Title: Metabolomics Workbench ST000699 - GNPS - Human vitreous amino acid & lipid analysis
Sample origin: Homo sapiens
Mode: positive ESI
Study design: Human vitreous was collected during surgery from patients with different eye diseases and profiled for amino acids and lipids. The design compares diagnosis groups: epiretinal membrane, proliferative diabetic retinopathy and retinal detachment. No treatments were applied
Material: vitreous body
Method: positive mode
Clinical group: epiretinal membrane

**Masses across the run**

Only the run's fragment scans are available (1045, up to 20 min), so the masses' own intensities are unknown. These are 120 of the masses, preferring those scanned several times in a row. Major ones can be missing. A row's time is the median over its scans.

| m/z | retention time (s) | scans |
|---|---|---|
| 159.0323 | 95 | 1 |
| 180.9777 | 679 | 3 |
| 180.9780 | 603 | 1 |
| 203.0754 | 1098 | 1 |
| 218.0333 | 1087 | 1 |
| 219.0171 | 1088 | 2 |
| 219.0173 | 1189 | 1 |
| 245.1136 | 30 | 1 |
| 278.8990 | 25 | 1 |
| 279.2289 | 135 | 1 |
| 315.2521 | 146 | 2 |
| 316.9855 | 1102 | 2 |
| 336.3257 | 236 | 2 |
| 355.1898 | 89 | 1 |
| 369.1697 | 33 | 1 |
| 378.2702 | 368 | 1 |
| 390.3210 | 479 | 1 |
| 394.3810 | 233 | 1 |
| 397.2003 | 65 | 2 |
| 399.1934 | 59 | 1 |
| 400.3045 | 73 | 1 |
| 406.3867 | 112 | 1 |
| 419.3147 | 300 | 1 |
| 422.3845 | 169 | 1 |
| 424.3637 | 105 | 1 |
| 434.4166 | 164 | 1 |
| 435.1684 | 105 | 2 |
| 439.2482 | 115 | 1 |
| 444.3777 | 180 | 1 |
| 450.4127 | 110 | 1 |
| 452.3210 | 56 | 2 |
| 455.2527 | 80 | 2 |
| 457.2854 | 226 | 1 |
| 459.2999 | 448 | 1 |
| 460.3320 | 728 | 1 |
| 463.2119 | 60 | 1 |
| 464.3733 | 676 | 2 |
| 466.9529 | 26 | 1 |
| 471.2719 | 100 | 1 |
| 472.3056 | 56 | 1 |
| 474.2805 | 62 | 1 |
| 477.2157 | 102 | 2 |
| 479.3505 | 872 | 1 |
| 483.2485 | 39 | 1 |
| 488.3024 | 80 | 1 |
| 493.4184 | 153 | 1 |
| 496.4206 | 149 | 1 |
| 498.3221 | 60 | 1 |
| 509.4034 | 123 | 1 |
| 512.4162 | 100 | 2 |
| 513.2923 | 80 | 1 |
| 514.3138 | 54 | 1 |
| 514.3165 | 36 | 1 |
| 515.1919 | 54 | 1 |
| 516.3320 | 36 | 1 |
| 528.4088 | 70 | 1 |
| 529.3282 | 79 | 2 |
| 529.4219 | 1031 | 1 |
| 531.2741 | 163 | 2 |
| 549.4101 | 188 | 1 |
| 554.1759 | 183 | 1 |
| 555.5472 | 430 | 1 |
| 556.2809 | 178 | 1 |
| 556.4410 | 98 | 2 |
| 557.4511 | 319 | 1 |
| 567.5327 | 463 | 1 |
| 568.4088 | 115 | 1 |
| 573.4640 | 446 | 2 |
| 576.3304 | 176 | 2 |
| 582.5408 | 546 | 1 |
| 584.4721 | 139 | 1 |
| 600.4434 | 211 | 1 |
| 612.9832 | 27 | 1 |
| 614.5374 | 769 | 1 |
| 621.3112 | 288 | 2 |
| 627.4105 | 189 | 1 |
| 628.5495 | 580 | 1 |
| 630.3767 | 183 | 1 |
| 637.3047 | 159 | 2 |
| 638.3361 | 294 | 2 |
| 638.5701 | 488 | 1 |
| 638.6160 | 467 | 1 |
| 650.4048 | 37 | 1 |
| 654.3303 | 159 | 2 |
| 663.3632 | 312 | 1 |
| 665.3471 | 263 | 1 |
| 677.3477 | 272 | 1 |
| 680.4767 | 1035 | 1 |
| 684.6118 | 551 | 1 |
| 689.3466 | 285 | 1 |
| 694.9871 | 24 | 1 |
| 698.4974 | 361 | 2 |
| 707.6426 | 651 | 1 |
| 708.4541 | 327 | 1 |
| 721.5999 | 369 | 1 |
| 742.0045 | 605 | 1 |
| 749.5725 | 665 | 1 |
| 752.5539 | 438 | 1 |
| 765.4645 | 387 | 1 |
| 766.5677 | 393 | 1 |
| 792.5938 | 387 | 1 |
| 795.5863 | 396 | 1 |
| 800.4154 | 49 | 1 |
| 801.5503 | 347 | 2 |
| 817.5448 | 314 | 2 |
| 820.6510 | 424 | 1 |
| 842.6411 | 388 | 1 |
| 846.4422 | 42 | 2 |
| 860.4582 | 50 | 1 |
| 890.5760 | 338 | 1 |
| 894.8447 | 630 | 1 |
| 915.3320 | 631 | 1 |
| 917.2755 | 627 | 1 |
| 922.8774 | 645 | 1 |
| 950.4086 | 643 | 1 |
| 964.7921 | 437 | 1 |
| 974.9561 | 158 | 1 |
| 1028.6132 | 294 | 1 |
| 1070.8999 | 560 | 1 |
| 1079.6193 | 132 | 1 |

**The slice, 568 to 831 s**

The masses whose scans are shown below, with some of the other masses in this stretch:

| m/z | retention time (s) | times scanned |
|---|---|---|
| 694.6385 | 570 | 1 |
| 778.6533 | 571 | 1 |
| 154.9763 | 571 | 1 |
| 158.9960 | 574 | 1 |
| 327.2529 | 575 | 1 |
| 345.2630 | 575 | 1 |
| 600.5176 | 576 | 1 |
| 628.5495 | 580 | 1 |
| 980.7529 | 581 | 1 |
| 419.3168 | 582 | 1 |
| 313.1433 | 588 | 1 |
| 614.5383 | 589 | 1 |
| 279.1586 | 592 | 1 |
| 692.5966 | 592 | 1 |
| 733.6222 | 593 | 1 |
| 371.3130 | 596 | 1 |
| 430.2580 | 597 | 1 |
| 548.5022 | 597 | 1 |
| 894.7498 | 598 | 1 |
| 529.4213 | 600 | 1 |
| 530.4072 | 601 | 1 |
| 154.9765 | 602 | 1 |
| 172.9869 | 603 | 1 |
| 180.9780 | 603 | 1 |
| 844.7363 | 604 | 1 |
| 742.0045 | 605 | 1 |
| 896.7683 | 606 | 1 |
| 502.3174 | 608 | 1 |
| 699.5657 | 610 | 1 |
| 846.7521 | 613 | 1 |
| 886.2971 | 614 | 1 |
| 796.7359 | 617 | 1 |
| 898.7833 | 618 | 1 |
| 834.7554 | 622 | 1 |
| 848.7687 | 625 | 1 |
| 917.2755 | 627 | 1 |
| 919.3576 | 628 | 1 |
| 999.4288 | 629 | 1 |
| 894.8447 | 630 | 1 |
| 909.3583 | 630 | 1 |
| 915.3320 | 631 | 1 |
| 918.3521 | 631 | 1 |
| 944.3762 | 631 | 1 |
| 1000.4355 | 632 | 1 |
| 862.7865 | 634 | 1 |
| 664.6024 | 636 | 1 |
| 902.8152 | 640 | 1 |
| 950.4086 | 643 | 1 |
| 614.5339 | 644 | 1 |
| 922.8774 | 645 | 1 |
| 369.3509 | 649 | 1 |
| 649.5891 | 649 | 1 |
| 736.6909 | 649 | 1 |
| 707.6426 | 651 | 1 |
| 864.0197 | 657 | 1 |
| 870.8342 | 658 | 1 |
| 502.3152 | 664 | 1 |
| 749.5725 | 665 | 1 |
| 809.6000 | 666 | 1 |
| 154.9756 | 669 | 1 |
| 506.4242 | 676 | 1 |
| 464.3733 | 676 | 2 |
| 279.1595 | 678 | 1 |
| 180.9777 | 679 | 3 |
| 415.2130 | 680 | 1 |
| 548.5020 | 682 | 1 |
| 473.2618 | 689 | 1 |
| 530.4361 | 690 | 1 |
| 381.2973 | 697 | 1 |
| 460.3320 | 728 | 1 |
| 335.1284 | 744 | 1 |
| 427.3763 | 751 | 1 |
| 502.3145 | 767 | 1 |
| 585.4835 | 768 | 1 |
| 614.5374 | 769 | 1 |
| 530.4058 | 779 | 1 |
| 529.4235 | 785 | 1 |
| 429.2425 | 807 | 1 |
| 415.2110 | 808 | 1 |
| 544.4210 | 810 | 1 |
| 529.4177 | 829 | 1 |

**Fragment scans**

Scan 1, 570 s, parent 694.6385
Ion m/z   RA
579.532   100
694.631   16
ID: Tentative composition C43H84NO5+. Estimated probability 0.70.
Assigned peaks:
  m/z 694.631 precursor
  m/z 579.532 C37H71O4+

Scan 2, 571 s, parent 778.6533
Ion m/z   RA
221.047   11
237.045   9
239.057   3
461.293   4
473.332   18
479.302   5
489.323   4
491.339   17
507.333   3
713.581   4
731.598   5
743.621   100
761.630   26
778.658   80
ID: Mass differences fit NH3 to 761.630, H2O + NH3 to 743.621.

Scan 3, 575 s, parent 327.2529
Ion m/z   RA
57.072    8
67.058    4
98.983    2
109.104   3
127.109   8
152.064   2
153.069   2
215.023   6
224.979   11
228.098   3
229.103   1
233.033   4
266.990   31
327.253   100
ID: Tentative composition C19H35O4+. Possibly formed in the source.

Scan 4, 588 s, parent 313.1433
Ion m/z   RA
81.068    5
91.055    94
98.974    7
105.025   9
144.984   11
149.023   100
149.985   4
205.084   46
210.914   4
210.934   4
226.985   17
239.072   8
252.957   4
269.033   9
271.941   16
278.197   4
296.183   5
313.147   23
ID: Tentative composition C19H21O4+. This spectrum alone may not be enough to confirm it. Estimated probability 0.68.
Assigned peaks:
  m/z 313.147 precursor
  m/z 239.072 C15H11O3+ (C4H10O lost)
  m/z 149.023 C8H5O3+
  m/z 91.055 C7H7+
Chance of each structure for C19H20O4 [M+H]+:
  56% Benzyl butyl phthalate, CCCCOC(=O)c1ccccc1C(=O)OCc1ccccc1
  44% something else

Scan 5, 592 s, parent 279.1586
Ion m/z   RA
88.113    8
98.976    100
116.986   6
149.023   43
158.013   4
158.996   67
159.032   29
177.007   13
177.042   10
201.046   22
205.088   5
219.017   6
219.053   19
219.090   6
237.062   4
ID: Reads as calcium adduct ion (CaC10H27N2O4+). Estimated probability 0.73.

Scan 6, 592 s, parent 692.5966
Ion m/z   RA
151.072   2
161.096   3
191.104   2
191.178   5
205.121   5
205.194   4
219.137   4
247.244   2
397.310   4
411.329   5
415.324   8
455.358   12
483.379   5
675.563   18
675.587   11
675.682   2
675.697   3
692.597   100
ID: No confident match or formula.

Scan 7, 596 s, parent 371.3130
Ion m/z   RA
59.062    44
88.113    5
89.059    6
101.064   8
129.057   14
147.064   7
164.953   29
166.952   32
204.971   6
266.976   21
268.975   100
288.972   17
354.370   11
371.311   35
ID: Fragments with one fitting formula: 89.059 C4H9O2+, 88.113 C5H14N+.

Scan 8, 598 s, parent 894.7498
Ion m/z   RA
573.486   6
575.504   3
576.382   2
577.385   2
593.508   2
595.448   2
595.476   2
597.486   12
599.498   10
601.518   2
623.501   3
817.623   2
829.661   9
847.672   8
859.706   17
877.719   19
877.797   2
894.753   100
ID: Ion formula C57H100NO6+; adduct and structure open.

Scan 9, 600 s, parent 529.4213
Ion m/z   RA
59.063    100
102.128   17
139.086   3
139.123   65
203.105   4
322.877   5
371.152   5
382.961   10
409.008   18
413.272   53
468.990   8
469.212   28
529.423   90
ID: Fragments with one fitting formula: 139.123 C8H15N2+, 102.128 C6H16N+.

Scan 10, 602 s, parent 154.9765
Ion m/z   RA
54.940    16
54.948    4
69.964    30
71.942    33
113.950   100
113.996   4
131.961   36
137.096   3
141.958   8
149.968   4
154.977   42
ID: Likely inorganic or metal-containing ion. Estimated probability 0.80.

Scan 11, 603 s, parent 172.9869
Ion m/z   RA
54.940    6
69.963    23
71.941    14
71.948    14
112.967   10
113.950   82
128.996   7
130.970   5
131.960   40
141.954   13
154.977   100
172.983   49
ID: Likely inorganic or metal-containing ion. Estimated probability 0.80.

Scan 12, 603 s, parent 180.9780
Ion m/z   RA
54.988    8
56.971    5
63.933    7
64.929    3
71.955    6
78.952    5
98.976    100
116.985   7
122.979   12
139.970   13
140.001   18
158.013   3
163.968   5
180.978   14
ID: Likely inorganic or metal-containing ion. Estimated probability 0.80.

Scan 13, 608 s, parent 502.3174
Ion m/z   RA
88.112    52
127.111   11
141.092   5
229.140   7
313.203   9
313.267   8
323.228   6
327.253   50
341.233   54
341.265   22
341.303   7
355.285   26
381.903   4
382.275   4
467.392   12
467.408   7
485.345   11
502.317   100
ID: Fragments with one fitting formula: 141.092 C8H13O2+, 88.112 C5H14N+.

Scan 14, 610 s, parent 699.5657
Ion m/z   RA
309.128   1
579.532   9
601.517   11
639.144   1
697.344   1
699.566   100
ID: Candidate ion formulas, none certain: C41H80O6P+ 0.33; C43H75N2O5+ 0.10.

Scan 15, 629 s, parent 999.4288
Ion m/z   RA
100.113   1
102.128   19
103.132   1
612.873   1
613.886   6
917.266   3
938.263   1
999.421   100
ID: Fragments with one fitting formula: 102.128 C6H16N+, 100.113 C6H14N+.

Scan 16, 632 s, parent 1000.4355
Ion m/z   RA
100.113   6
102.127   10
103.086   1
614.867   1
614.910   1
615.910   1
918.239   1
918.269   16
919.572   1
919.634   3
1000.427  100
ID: Fragments with one fitting formula: 103.086 C4H11N2O+, 102.127 C6H16N+.

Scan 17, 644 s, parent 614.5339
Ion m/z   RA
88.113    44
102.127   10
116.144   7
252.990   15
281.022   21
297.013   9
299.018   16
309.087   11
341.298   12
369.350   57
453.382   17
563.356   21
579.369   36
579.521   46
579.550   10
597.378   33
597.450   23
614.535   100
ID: Fragments with one fitting formula: 116.144 C7H18N+, 88.113 C5H14N+.

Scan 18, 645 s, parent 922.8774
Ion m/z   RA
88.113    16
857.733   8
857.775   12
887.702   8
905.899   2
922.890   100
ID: Tentative composition C58H116NO6+.

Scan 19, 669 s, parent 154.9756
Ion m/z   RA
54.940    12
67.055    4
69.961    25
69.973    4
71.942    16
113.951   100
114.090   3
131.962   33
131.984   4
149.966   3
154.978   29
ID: Likely inorganic or metal-containing ion. Estimated probability 0.80.

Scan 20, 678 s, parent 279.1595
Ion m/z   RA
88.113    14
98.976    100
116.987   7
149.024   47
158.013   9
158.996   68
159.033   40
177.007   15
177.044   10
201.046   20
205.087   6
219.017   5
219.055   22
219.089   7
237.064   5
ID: Reads as calcium adduct ion (CaC10H27N2O4+). Estimated probability 0.73.

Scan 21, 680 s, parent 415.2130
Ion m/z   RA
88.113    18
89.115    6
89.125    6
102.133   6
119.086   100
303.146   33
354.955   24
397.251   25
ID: Fragments with one fitting formula: 119.086 C9H11+, 88.113 C5H14N+.

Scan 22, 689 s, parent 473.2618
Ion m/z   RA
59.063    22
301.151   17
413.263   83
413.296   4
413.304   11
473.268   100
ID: Candidate ion formulas, none certain: C30H37N2OS+ 0.13.

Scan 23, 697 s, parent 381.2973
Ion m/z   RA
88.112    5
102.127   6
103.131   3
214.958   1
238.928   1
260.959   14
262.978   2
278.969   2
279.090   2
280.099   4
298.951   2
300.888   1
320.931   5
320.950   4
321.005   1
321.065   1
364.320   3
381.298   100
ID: Fragments with one fitting formula: 102.127 C6H16N+, 88.112 C5H14N+.

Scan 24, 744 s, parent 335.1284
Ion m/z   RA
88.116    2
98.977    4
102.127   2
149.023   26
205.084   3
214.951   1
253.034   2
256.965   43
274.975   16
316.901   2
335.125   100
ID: Tentative composition C19H20NaO4+.

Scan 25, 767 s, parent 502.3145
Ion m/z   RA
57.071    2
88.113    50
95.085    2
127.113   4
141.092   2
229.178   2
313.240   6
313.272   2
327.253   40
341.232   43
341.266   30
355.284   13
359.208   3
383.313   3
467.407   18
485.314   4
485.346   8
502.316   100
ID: Fragments with one fitting formula: 127.113 C8H15O+, 88.113 C5H14N+.

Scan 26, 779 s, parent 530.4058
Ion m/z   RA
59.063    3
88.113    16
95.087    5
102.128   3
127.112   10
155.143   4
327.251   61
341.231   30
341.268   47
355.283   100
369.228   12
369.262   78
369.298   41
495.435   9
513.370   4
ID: Likely formula C29H52O7 ([M+NH4]+, ion C29H56NO7+). Estimated probability 0.74.
Assigned peaks:
  m/z 369.298 C22H41O4+
  m/z 369.262 C21H37O5+
  m/z 355.283 C21H39O4+
  m/z 341.268 C20H37O4+
  m/z 341.231 C19H33O5+
  m/z 327.251 C19H35O4+
  m/z 127.112 C8H15O+
  m/z 95.087 C7H11+

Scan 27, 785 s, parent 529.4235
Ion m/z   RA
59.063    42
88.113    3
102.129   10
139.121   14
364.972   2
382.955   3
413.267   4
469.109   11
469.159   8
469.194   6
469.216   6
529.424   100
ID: Fragments with one fitting formula: 102.129 C6H16N+, 88.113 C5H14N+.

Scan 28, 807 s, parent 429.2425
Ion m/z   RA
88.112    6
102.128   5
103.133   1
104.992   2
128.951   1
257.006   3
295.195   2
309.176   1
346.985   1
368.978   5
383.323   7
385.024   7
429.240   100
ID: Fragments with one fitting formula: 102.128 C6H16N+, 88.112 C5H14N+.

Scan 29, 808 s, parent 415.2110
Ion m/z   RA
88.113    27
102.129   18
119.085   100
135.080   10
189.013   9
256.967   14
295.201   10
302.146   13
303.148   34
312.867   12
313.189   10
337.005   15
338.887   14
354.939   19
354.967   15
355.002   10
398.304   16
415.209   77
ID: Tentative composition C24H31O6+.

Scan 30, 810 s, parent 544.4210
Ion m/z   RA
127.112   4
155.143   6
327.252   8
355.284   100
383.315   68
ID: Tentative composition C30H58NO7+.
Assigned peaks:
  m/z 383.315 C23H43O4+
  m/z 355.284 C21H39O4+
  m/z 327.252 C19H35O4+
  m/z 155.143 C10H19O+

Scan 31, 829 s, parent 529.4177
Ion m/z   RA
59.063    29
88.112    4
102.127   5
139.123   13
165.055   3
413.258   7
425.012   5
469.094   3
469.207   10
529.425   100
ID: Fragments with one fitting formula: 139.123 C8H15N2+, 102.127 C6H16N+, 88.112 C5H14N+.

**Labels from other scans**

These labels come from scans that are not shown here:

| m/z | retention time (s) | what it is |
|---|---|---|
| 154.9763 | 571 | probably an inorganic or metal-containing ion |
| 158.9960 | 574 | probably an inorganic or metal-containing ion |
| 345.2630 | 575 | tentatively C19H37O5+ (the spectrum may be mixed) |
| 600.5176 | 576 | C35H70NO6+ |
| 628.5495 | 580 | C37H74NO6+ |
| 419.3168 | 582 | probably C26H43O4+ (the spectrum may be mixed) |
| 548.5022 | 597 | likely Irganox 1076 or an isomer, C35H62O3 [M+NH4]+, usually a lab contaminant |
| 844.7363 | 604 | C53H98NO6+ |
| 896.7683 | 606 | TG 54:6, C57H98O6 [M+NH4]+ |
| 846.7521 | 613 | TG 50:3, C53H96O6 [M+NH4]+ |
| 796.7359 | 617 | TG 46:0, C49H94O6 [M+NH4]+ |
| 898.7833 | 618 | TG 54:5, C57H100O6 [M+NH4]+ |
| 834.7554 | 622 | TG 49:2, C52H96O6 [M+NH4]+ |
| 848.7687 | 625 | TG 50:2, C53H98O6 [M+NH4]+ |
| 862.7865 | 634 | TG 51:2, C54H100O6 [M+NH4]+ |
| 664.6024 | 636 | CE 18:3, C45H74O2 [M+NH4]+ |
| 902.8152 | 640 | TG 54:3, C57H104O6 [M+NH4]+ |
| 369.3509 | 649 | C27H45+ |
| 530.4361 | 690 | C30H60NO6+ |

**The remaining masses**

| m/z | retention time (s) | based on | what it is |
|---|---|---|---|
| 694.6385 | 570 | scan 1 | tentatively C43H84NO5+ |
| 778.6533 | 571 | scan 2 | not assigned |
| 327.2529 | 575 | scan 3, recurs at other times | tentatively C19H35O4+ (perhaps background, or a peak's tail) |
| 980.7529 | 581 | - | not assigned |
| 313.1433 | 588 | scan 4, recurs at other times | tentatively C19H21O4+ (perhaps background, or a peak's tail) |
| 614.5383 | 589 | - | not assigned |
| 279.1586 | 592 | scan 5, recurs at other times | probably a calcium adduct ion (perhaps background, or a peak's tail) |
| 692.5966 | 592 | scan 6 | not assigned |
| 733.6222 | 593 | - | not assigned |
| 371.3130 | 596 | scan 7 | not assigned |
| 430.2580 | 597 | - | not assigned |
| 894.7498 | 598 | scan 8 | probably C57H100NO6+ |
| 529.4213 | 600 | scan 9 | not assigned |
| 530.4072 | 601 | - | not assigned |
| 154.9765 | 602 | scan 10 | probably an inorganic or metal-containing ion |
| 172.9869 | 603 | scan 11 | probably an inorganic or metal-containing ion |
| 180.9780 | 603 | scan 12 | probably an inorganic or metal-containing ion |
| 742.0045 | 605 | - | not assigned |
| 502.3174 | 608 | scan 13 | not assigned |
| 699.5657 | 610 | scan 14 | not assigned |
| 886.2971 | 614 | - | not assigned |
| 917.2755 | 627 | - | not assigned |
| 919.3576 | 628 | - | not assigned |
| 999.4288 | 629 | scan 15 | not assigned |
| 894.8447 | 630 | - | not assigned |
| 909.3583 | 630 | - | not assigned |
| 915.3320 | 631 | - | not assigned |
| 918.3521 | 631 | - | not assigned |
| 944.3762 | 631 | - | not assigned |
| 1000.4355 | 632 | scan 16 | not assigned |
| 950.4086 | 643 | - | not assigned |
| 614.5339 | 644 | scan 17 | not assigned |
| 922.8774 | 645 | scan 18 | tentatively C58H116NO6+ |
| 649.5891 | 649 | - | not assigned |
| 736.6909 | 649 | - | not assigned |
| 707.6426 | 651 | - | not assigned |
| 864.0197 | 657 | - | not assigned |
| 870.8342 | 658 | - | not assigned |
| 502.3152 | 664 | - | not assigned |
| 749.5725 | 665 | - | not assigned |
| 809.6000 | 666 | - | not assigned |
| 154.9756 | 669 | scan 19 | probably an inorganic or metal-containing ion |
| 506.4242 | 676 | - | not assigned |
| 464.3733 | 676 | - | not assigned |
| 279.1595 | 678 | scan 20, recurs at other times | probably a calcium adduct ion (perhaps background, or a peak's tail) |
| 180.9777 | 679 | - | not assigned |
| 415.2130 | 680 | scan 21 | not assigned |
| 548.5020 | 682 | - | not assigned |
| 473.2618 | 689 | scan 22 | not assigned |
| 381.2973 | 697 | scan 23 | not assigned |
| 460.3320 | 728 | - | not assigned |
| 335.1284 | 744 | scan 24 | tentatively C19H20NaO4+ |
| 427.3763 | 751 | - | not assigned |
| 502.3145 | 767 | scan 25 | not assigned |
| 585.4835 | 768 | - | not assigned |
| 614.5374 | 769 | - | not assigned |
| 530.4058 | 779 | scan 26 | probably C29H52O7 [M+NH4]+ |
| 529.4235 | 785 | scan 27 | not assigned |
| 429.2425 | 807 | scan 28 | not assigned |
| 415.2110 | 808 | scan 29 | tentatively C24H31O6+ |
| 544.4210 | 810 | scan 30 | tentatively C30H58NO7+ |
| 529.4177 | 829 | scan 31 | not assigned |